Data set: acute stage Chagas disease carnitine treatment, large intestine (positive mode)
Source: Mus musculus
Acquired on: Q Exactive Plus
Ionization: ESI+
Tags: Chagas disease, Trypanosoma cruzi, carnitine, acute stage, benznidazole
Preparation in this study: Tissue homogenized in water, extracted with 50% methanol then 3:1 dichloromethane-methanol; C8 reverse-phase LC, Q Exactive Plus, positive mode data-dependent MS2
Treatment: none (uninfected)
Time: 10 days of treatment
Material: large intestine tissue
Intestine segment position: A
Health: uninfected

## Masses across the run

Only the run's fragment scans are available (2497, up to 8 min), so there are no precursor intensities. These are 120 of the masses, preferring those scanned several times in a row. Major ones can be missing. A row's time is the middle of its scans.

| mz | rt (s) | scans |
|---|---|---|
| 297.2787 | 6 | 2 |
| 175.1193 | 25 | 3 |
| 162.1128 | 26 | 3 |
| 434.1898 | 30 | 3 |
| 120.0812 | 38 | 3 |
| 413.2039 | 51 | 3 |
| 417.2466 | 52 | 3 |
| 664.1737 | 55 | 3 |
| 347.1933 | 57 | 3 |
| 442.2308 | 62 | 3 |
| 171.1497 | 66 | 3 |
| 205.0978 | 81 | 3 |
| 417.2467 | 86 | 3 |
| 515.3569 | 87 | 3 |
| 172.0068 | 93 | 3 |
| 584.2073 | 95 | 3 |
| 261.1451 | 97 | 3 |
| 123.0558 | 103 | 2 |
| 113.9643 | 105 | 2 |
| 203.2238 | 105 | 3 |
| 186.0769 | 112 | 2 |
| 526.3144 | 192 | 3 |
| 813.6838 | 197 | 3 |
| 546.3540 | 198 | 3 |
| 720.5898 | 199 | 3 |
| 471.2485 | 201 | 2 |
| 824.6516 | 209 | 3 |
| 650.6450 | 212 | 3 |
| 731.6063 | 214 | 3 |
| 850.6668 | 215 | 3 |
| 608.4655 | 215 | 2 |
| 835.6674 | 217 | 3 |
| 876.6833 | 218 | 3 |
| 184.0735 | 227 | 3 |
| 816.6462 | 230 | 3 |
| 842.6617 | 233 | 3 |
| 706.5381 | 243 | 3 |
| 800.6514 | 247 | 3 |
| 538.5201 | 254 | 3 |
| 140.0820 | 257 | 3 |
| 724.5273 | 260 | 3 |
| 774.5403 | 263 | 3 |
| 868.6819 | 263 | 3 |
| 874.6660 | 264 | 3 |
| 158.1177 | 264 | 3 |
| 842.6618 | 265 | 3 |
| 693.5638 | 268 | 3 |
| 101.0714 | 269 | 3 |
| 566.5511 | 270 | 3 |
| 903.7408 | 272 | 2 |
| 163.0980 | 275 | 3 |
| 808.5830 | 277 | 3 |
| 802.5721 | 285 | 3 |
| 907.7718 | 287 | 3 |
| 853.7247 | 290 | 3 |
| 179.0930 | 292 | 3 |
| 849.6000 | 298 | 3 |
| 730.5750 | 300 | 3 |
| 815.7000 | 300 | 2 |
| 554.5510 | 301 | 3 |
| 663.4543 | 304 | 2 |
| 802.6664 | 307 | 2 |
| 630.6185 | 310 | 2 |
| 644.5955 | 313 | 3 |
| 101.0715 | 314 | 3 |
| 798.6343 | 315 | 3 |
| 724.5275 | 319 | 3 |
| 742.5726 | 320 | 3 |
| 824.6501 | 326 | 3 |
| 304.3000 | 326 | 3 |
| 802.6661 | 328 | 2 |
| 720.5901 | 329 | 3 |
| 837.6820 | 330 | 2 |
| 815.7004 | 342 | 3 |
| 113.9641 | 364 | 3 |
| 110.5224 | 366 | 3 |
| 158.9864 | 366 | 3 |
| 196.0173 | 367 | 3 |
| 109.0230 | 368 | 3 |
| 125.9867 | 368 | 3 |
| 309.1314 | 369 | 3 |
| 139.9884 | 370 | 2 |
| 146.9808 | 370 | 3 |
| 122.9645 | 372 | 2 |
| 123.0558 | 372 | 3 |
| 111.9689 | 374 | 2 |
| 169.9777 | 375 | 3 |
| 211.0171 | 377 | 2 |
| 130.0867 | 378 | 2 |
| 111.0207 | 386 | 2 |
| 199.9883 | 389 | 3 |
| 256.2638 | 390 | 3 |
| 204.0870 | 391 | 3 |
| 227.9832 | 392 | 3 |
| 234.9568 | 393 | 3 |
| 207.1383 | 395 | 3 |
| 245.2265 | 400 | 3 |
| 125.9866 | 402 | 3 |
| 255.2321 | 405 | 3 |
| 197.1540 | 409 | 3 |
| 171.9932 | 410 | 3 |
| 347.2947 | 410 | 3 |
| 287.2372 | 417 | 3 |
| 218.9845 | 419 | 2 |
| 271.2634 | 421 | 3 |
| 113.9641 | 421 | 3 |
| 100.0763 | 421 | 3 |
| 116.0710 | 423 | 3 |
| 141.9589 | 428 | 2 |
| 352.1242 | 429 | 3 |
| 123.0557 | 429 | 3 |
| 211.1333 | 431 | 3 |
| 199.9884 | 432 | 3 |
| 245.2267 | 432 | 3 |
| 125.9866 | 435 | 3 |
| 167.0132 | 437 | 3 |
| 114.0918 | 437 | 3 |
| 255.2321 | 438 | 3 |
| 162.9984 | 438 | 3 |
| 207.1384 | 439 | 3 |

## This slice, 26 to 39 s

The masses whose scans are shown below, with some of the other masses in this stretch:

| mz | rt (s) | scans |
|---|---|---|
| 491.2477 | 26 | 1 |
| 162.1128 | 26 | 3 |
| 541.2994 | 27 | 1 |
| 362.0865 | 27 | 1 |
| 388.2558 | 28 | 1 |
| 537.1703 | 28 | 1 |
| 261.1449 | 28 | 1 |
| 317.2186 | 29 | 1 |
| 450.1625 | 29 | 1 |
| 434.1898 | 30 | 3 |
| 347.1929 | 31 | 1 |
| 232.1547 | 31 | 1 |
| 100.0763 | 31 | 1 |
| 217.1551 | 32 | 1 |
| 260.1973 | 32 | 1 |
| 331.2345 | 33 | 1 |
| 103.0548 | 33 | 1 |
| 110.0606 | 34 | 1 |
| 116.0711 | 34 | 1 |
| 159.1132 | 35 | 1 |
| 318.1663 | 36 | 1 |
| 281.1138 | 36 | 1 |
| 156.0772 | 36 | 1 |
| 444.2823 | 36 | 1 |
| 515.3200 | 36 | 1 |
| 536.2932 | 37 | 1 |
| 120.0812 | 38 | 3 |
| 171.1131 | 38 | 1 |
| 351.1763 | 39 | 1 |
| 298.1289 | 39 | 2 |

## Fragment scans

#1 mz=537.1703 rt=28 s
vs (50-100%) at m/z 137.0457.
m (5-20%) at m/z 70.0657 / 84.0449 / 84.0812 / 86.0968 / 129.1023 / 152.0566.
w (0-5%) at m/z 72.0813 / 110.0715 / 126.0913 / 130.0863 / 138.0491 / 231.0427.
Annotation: Ion formula C20H25N8O10+; adduct and structure open. Estimated probability 0.94.
Peaks:
70.0657 C4H8N+
72.0813 C4H10N+
84.0449 C4H6NO+
84.0812 C5H10N+
86.0968 C5H12N+
129.1023 C6H13N2O+

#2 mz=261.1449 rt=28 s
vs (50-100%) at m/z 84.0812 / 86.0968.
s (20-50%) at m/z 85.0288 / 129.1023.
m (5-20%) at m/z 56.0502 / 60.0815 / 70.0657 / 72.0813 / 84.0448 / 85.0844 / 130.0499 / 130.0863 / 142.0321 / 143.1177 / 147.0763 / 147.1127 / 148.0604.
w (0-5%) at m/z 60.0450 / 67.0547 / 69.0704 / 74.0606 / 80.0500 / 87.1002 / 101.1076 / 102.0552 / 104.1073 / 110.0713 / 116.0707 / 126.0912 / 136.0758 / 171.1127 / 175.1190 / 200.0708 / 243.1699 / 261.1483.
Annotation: [M+H]+ of C11H20N2O5. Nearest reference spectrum Leu-Glu, CC(C)CC(N)C(=O)NC(CCC(=O)O)C(=O)O; the fit is partial, so an isomer is as likely.
Peaks:
60.0450 C2H6NO+
69.0704 C5H9+ loss of C6H12N2O5
70.0657 C4H8N+ loss of C7H13NO5
72.0813 C4H10N+ loss of C7H11NO5
84.0448 C4H6NO+ loss of C7H15NO4
84.0812 C5H10N+ loss of C6H11NO5
85.0288 C4H5O2+ loss of C7H16N2O3
86.0968 C5H12N+ loss of C6H9NO5
102.0552 C4H8NO2+ loss of C7H13NO3
116.0707 C5H10NO2+ loss of C6H11NO3
129.1023 C6H13N2O+ loss of C5H8O4
130.0499 C5H8NO3+ loss of C6H13NO2
130.0863 C6H12NO2+ loss of C5H9NO3
136.0758 C8H10NO+
143.1177 C7H15N2O+ loss of C4H6O4
147.0763 C5H11N2O3+ loss of C6H10O2
147.1127 C6H15N2O2+ loss of C5H6O3
148.0604 C5H10NO4+ loss of C6H11NO
171.1127 C8H15N2O2+ loss of C3H6O3
261.1483 C11H21N2O5+ precursor

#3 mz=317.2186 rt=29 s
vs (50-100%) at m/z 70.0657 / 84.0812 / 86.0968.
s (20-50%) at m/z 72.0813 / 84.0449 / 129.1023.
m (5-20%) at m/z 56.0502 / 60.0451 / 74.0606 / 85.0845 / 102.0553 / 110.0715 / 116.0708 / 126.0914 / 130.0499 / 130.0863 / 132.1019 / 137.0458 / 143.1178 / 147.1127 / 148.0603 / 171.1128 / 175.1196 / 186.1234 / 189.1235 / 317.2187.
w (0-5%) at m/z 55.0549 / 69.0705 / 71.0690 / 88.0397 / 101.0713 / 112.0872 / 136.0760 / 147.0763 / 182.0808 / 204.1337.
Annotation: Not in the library, but it fragments like Lysyl-Isoleucine (CCC(C)C(NC(=O)C(N)CCCCN)C(=O)O) offset by +57.0215 = +C2H3NO. (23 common, 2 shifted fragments) Likely C14H28N4O4, observed as [M+H]+. Treat the relationship as a lead only.
Peaks:
56.0502 C3H6N+
69.0705 C5H9+
70.0657 C4H8N+
72.0813 C4H10N+
74.0606 C3H8NO+
84.0449 C4H6NO+
84.0812 C5H10N+
86.0968 C5H12N+
101.0713 C4H9N2O+
102.0553 C4H8NO2+
116.0708 C5H10NO2+
126.0914 C7H12NO+ loss of C7H17N3O3
129.1023 C6H13N2O+ loss of C8H16N2O3
130.0499 C5H8NO3+ loss of C9H21N3O
130.0863 C6H12NO2+ loss of C8H17N3O2
132.1019 C6H14NO2+ loss of C8H15N3O2
137.0458 C5H5N4O+
143.1178 C7H15N2O+ loss of C7H14N2O3
147.0763 C5H11N2O3+ loss of C9H18N2O
147.1127 C6H15N2O2+ loss of C8H14N2O2
148.0603 C5H10NO4+ loss of C9H19N3
171.1128 C8H15N2O2+ loss of C6H14N2O2
186.1234 C8H16N3O2+ loss of C6H13NO2
189.1235 C8H17N2O3+ loss of C6H12N2O
204.1337 C8H18N3O3+ loss of C6H11NO
317.2187 C14H29N4O4+ precursor

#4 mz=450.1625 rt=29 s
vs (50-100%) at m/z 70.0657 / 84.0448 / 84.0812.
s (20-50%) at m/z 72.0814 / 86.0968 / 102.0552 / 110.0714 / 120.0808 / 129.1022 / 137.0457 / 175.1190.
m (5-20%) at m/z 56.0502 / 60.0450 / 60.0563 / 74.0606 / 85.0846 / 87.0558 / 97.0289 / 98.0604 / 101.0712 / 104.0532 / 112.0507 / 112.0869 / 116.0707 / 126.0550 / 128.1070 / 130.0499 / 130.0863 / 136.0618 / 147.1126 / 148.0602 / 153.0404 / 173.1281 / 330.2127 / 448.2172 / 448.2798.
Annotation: Fragments with one fitting formula: 147.1126 C6H15N2O2+, 130.0499 C5H8NO3+, 120.0808 C8H10N+, 116.0707 C5H10NO2+, 112.0869 C5H10N3+, 112.0507 C4H6N3O+, 110.0714 C5H8N3+, 102.0552 C4H8NO2+, 101.0712 C4H9N2O+, 98.0604 C5H8NO+, 97.0289 C5H5O2+, 87.0558 C3H7N2O+, 86.0968 C5H12N+, 84.0812 C5H10N+, 84.0448 C4H6NO+, 74.0606 C3H8NO+, 72.0814 C4H10N+, 70.0657 C4H8N+, 60.0450 C2H6NO+, 56.0502 C3H6N+. Commonly read as 120.0808 (phenylalanine immonium), 110.0714 (histidine immonium), 86.0968 (leucine or isoleucine immonium), though other structures fit. Ranked ion formulas (unconfirmed): C19H24N5O8+, score 0.24. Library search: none.

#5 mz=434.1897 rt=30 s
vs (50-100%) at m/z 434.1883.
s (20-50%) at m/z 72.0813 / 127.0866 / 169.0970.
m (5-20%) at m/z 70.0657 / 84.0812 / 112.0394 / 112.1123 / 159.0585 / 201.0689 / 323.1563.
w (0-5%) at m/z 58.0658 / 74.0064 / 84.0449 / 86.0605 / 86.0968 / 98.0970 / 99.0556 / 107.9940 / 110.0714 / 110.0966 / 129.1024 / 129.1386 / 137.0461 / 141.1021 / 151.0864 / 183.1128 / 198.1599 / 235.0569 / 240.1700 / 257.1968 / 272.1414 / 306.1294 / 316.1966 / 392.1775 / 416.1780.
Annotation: C17H32N5O4S2+; most likely C17H31N5O4S2 as [M+H]+. No structure assigned. Estimated probability 0.84.
Peaks:
58.0658 C3H8N+
70.0657 C4H8N+
72.0813 C4H10N+
74.0064 C2H4NS+
84.0449 C4H6NO+
84.0812 C5H10N+
86.0605 C4H8NO+
86.0968 C5H12N+
98.0970 C6H12N+
99.0556 C4H7N2O+
107.9940 C2H6NS2+
110.0714 C5H8N3+
110.0966 C7H12N+
112.0394 C5H6NO2+
112.1123 C7H14N+
127.0866 C6H11N2O+
129.1024 C6H13N2O+
129.1386 C7H17N2+
141.1021 C7H13N2O+
151.0864 C8H11N2O+
159.0585 C6H11N2OS+
169.0970 C8H13N2O2+
183.1128 C9H15N2O2+
198.1599 C10H20N3O+
201.0689 C8H13N2O2S+
235.0569 C8H15N2O2S2+ loss of C9H17N3O2
240.1700 C12H22N3O2+ loss of C5H10N2O2S2
257.1968 C12H25N4O2+ loss of C5H7NO2S2
272.1414 C15H18N3O2+
306.1294 C15H20N3O2S+
323.1563 C12H27N4O2S2+ loss of C5H5NO2
392.1775 C15H30N5O3S2+ loss of C2H2O
416.1780 C17H30N5O3S2+ loss of H2O
434.1883 C17H32N5O4S2+ precursor

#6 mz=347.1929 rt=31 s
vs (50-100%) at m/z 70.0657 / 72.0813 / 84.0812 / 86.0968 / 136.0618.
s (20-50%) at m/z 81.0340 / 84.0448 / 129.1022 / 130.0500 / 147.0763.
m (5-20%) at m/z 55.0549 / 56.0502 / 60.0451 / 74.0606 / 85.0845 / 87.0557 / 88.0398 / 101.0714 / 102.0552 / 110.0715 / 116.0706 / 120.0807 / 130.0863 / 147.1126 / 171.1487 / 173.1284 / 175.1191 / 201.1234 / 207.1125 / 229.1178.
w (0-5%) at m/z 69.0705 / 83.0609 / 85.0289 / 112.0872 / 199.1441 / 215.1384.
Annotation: Tentatively Gln-Leu-Ser, CC(C)CC(NC(=O)C(N)CCC(N)=O)C(=O)NC(CO)C(=O)O or a related isomer (C14H26N4O6, [M+H]+). Estimated probability 0.51.
Peaks:
55.0549 C4H7+
56.0502 C3H6N+
60.0451 C2H6NO+
69.0705 C5H9+
70.0657 C4H8N+
72.0813 C4H10N+
74.0606 C3H8NO+
81.0340 C5H5O+
83.0609 C4H7N2+
84.0448 C4H6NO+
84.0812 C5H10N+
85.0289 C4H5O2+
86.0968 C5H12N+
87.0557 C3H7N2O+
88.0398 C3H6NO2+
101.0714 C4H9N2O+
102.0552 C4H8NO2+
110.0715 C5H8N3+
112.0872 C5H10N3+
116.0706 C5H10NO2+
120.0807 C8H10N+
129.1022 C6H13N2O+
130.0500 C5H8NO3+
130.0863 C6H12NO2+
136.0618 C4H10NO4+
147.0763 C5H11N2O3+
147.1126 C6H15N2O2+
171.1487 C9H19N2O+ loss of C5H8N2O5
173.1284 C8H17N2O2+ loss of C6H10N2O4
175.1191 C6H15N4O2+ loss of C8H12O4
199.1441 C10H19N2O2+ loss of C4H8N2O4
201.1234 C9H17N2O3+ loss of C5H10N2O3
207.1125 C11H15N2O2+
215.1384 C10H19N2O3+ loss of C4H8N2O3
229.1178 C10H17N2O4+ loss of C4H10N2O2

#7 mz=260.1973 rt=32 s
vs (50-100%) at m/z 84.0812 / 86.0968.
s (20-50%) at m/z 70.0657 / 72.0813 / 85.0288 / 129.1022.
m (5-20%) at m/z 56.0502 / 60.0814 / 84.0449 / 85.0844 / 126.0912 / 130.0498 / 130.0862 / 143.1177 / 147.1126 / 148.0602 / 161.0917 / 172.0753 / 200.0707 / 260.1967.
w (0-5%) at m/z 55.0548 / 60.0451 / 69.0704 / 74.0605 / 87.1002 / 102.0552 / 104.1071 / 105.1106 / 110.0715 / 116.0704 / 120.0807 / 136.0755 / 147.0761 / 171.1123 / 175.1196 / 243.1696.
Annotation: C12H26N3O3+; most likely C12H25N3O3 as [M+H]+. No structure assigned. Estimated probability 0.92.
Chance of each structure for C12H25N3O3 [M+H]+:
isoleucyl-lysine, CCC(C)C(N)C(=O)NC(CCCCN)C(=O)O (0.17)
leucyllysine, CC(C)CC(N)C(=O)NC(CCCCN)C(=O)O (0.10)
H-Lys-Leu-OH, CC(C)CC(NC(=O)C(N)CCCCN)C(=O)O (0.04)
Lysyl-Isoleucine, CCC(C)C(NC(=O)C(N)CCCCN)C(=O)O (0.04)
none of these (0.65)
Peaks:
56.0502 C3H6N+
60.0814 C3H10N+
70.0657 C4H8N+ loss of C8H18N2O3
72.0813 C4H10N+ loss of C8H16N2O3
84.0449 C4H6NO+ loss of C8H20N2O2
84.0812 C5H10N+ loss of C7H16N2O3
85.0288 C4H5O2+ loss of C8H21N3O
86.0968 C5H12N+ loss of C7H14N2O3
102.0552 C4H8NO2+ loss of C8H18N2O
110.0715 C5H8N3+
126.0912 C7H12NO+ loss of C5H14N2O2
129.1022 C6H13N2O+ loss of C6H13NO2
130.0498 C5H8NO3+ loss of C7H18N2
130.0862 C6H12NO2+ loss of C6H14N2O
143.1177 C7H15N2O+ loss of C5H11NO2
147.0761 C5H11N2O3+ loss of C7H15N
147.1126 C6H15N2O2+ loss of C6H11NO
161.0917 C6H13N2O3+ loss of C6H13N
260.1967 C12H26N3O3+ precursor

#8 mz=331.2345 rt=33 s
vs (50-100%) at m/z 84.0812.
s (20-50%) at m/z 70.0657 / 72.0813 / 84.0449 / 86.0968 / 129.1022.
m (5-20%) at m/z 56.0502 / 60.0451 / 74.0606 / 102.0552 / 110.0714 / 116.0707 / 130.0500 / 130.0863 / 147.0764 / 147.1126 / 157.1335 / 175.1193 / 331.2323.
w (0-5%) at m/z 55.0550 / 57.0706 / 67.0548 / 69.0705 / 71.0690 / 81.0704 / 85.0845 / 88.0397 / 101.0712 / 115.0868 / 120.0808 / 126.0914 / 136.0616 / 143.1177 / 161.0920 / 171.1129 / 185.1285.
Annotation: Tentatively alanylisoleucyllysine, CCC(C)C(NC(=O)C(C)N)C(=O)NC(CCCCN)C(=O)O or a related isomer (C15H30N4O4, [M+H]+). Estimated probability 0.51. Class: Polypeptides.
Chance of each structure for C15H30N4O4 [M+H]+:
alanylisoleucyllysine, CCC(C)C(NC(=O)C(C)N)C(=O)NC(CCCCN)C(=O)O (0.08)
alanylleucyllysine, CC(C)CC(NC(=O)C(C)N)C(=O)NC(CCCCN)C(=O)O (0.06)
none of these (0.86)
Peaks:
56.0502 C3H6N+
60.0451 C2H6NO+
69.0705 C5H9+
70.0657 C4H8N+
72.0813 C4H10N+
74.0606 C3H8NO+
84.0449 C4H6NO+
84.0812 C5H10N+
86.0968 C5H12N+
102.0552 C4H8NO2+
110.0714 C5H8N3+
115.0868 C5H11N2O+
116.0707 C5H10NO2+
129.1022 C6H13N2O+
130.0500 C5H8NO3+
130.0863 C6H12NO2+
143.1177 C7H15N2O+ loss of C8H16N2O3
147.0764 C5H11N2O3+ loss of C10H20N2O
147.1126 C6H15N2O2+ loss of C9H16N2O2
157.1335 C8H17N2O+ loss of C7H14N2O3
175.1193 C6H15N4O2+ loss of C9H16O2
331.2323 C15H31N4O4+ precursor

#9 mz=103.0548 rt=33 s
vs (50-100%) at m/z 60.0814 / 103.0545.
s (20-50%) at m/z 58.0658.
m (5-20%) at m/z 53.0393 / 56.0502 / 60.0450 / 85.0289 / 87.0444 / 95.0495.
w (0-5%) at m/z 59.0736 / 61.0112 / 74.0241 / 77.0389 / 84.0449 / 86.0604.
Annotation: Best ion formula, uncertain: C8H7+. Possibly formed in the source. Much of the strong signal is not assigned to this ion.

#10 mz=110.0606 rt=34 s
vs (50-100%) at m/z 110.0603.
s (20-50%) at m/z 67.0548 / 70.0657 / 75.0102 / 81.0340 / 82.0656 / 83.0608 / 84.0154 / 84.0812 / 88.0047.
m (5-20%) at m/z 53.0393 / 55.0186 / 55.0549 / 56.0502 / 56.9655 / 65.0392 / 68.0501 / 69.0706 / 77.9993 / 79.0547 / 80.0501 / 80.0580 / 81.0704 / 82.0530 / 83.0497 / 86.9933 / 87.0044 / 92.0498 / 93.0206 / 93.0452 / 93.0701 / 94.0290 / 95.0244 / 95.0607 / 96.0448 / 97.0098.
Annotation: C6H8NO+; most likely C6H7NO as [M+H]+. No structure assigned.

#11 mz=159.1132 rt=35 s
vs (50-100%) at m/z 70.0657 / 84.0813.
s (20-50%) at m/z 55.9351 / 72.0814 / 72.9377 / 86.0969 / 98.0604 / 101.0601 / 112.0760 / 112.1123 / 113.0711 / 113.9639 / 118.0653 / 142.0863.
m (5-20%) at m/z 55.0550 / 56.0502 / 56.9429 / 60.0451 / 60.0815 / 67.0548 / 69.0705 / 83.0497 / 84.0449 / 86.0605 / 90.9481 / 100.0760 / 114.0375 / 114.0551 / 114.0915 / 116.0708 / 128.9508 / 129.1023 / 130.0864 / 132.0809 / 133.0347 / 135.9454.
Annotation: Ion formula C7H15N2O2+; adduct and structure open. Estimated probability 0.96.
Peaks:
55.0550 C4H7+ loss of C3H8N2O2
56.0502 C3H6N+ loss of C4H9NO2
60.0451 C2H6NO+ loss of C5H9NO
60.0815 C3H10N+ loss of C4H5NO2
67.0548 C5H7+ loss of C2H8N2O2
69.0705 C5H9+ loss of C2H6N2O2
70.0657 C4H8N+ loss of C3H7NO2
72.0814 C4H10N+ loss of C3H5NO2
83.0497 C5H7O+ loss of C2H8N2O
84.0449 C4H6NO+ loss of C3H9NO
84.0813 C5H10N+ loss of C2H5NO2
86.0605 C4H8NO+ loss of C3H7NO
86.0969 C5H12N+ loss of C2H3NO2
98.0604 C5H8NO+ loss of C2H7NO
100.0760 C5H10NO+ loss of C2H5NO
101.0601 C5H9O2+ loss of C2H6N2
112.0760 C6H10NO+ loss of CH5NO
113.0711 C5H9N2O+ loss of C2H6O
114.0551 C5H8NO2+ loss of C2H7N
114.0915 C6H12NO+ loss of CH3NO
116.0708 C5H10NO2+ loss of C2H5N
129.1023 C6H13N2O+ loss of CH2O
130.0864 C6H12NO2+ loss of CH3N
142.0863 C7H12NO2+ loss of NH3

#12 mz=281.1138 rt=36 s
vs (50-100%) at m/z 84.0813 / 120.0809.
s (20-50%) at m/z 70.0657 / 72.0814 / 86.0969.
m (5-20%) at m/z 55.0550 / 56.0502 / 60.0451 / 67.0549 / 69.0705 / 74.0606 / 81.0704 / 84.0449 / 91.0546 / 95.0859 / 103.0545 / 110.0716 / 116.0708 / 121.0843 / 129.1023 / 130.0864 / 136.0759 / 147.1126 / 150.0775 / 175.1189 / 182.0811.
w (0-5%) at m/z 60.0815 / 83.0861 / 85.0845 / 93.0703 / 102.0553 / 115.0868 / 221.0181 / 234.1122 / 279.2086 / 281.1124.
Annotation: [M+H]+ of C13H16N2O5; probably H-phe-asp-oh, NC(Cc1ccccc1)C(=O)NC(CC(=O)O)C(=O)O or a near isomer. Estimated probability 0.73. Class: Carboxylic acids and derivatives.
Peaks:
55.0550 C4H7+
56.0502 C3H6N+
60.0451 C2H6NO+
67.0549 C5H7+
69.0705 C5H9+
70.0657 C4H8N+
72.0814 C4H10N+
74.0606 C3H8NO+
81.0704 C6H9+
83.0861 C6H11+ loss of C7H6N2O5
84.0449 C4H6NO+ loss of C9H11NO4
84.0813 C5H10N+ loss of C8H7NO5
86.0969 C5H12N+ loss of C8H5NO5
91.0546 C7H7+ loss of C6H10N2O5
93.0703 C7H9+ loss of C6H8N2O5
95.0859 C7H11+ loss of C6H6N2O5
103.0545 C8H7+ loss of C5H10N2O5
116.0708 C5H10NO2+ loss of C8H7NO3
120.0809 C8H10N+ loss of C5H7NO5
129.1023 C6H13N2O+ loss of C7H4O4
130.0864 C6H12NO2+ loss of C7H5NO3
136.0759 C8H10NO+ loss of C5H7NO4
182.0811 C9H12NO3+ loss of C4H5NO2
281.1124 C13H17N2O5+ precursor

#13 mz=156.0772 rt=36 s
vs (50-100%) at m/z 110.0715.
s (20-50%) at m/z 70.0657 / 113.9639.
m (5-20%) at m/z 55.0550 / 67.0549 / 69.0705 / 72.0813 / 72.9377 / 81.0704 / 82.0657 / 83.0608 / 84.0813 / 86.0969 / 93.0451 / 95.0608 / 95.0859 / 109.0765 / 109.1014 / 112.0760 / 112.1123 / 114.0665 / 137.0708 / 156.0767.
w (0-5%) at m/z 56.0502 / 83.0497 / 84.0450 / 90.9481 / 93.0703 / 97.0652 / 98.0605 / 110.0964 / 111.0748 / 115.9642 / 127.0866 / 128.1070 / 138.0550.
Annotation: Likely histidine, NC(Cc1c[nH]cn1)C(=O)O (C6H9N3O2, [M+H]+). Estimated probability 0.84.
Chance of each structure for C6H9N3O2 [M+H]+:
histidine, NC(Cc1c[nH]cn1)C(=O)O (0.84)
none of these (0.16)
Peaks:
55.0550 C4H7+ loss of C2H3N3O2
67.0549 C5H7+ loss of CH3N3O2
69.0705 C5H9+ loss of CHN3O2
70.0657 C4H8N+ loss of C2H2N2O2
72.0813 C4H10N+ loss of C2N2O2
82.0657 C5H8N+ loss of CH2N2O2
83.0497 C5H7O+ loss of CH3N3O
83.0608 C4H7N2+ (piece *Cc1c[nH]cn1)
84.0813 C5H10N+ loss of CN2O2
93.0451 C5H5N2+ loss of CH5NO2
95.0608 C5H7N2+ loss of CH3NO2
110.0715 C5H8N3+ histidine immonium
114.0665 C4H8N3O+ loss of C2H2O
156.0767 C6H10N3O2+ precursor

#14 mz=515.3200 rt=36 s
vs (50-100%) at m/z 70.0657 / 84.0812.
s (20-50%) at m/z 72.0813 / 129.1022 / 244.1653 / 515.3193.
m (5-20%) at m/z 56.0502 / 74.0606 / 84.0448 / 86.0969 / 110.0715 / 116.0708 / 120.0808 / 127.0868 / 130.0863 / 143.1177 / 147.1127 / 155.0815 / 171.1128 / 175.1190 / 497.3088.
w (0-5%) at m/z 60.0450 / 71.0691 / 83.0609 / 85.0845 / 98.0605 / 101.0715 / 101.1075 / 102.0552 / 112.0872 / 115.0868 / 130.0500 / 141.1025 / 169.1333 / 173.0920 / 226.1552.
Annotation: Best ion formula, uncertain: C23H43N6O7+. Estimated probability 0.68.
Peaks:
56.0502 C3H6N+
60.0450 C2H6NO+
70.0657 C4H8N+
72.0813 C4H10N+
74.0606 C3H8NO+
84.0448 C4H6NO+
84.0812 C5H10N+
86.0969 C5H12N+
101.0715 C4H9N2O+
102.0552 C4H8NO2+
110.0715 C5H8N3+
115.0868 C5H11N2O+
116.0708 C5H10NO2+
120.0808 C8H10N+
127.0868 C6H11N2O+
129.1022 C6H13N2O+
130.0500 C5H8NO3+
130.0863 C6H12NO2+
143.1177 C7H15N2O+
147.1127 C6H15N2O2+
155.0815 C7H11N2O2+
171.1128 C8H15N2O2+
175.1190 C6H15N4O2+
226.1552 C11H20N3O2+
244.1653 C11H22N3O3+
497.3088 C23H41N6O6+ loss of H2O
515.3193 C23H43N6O7+ precursor

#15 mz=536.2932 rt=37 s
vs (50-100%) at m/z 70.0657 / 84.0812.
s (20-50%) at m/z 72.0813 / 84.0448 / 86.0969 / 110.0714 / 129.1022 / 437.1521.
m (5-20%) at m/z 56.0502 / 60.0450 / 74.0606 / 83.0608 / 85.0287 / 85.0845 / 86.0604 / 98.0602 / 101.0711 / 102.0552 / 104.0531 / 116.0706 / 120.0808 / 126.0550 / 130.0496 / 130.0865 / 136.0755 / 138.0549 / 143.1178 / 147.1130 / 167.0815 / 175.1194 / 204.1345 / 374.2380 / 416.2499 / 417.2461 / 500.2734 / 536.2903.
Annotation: Losses from the precursor: 2 H2O to 500.2734. Fragments with one fitting formula: 147.1130 C6H15N2O2+, 130.0496 C5H8NO3+, 120.0808 C8H10N+, 116.0706 C5H10NO2+, 110.0714 C5H8N3+, 102.0552 C4H8NO2+, 101.0711 C4H9N2O+, 86.0969 C5H12N+, 86.0604 C4H8NO+, 85.0287 C4H5O2+, 84.0812 C5H10N+, 84.0448 C4H6NO+, 83.0608 C4H7N2+, 74.0606 C3H8NO+, 72.0813 C4H10N+, 70.0657 C4H8N+, 60.0450 C2H6NO+, 56.0502 C3H6N+. Commonly read as 120.0808 (phenylalanine immonium), 110.0714 (histidine immonium), 86.0969 (leucine or isoleucine immonium), though other structures fit. No confident formula. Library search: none.

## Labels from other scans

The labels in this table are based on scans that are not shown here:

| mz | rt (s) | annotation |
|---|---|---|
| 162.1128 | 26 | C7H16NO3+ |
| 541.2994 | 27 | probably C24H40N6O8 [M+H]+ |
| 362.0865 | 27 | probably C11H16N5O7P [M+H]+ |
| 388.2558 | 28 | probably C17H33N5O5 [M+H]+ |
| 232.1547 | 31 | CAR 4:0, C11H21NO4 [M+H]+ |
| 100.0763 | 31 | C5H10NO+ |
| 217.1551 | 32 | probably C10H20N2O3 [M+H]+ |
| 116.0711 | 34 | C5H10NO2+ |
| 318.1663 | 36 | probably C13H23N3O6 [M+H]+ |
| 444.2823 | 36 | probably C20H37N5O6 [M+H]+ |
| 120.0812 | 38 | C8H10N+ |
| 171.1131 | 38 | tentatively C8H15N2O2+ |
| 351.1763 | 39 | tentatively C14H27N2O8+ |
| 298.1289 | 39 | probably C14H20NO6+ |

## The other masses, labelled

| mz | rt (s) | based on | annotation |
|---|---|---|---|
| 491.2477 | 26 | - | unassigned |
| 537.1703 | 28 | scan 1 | C20H25N8O10+ |
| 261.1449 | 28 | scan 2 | tentatively Leu-Glu or an isomer, C11H20N2O5 [M+H]+ |
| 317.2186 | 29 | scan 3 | probably C14H28N4O4 [M+H]+ |
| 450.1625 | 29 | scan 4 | unassigned |
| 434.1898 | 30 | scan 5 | probably C17H31N5O4S2 [M+H]+ |
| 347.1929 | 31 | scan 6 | tentatively Gln-Leu-Ser or an isomer, C14H26N4O6 [M+H]+ |
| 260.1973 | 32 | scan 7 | probably C12H25N3O3 [M+H]+ |
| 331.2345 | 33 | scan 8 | tentatively alanylisoleucyllysine or an isomer, C15H30N4O4 [M+H]+ |
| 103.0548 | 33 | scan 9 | tentatively C8H7+ (the spectrum may be mixed) |
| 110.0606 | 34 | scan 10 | probably C6H7NO [M+H]+ |
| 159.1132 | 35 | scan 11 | C7H15N2O2+ |
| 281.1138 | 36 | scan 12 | likely H-phe-asp-oh or an isomer, C13H16N2O5 [M+H]+ |
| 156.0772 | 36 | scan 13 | likely histidine, C6H9N3O2 [M+H]+ |
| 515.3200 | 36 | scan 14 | tentatively C23H43N6O7+ |
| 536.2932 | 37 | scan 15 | unassigned |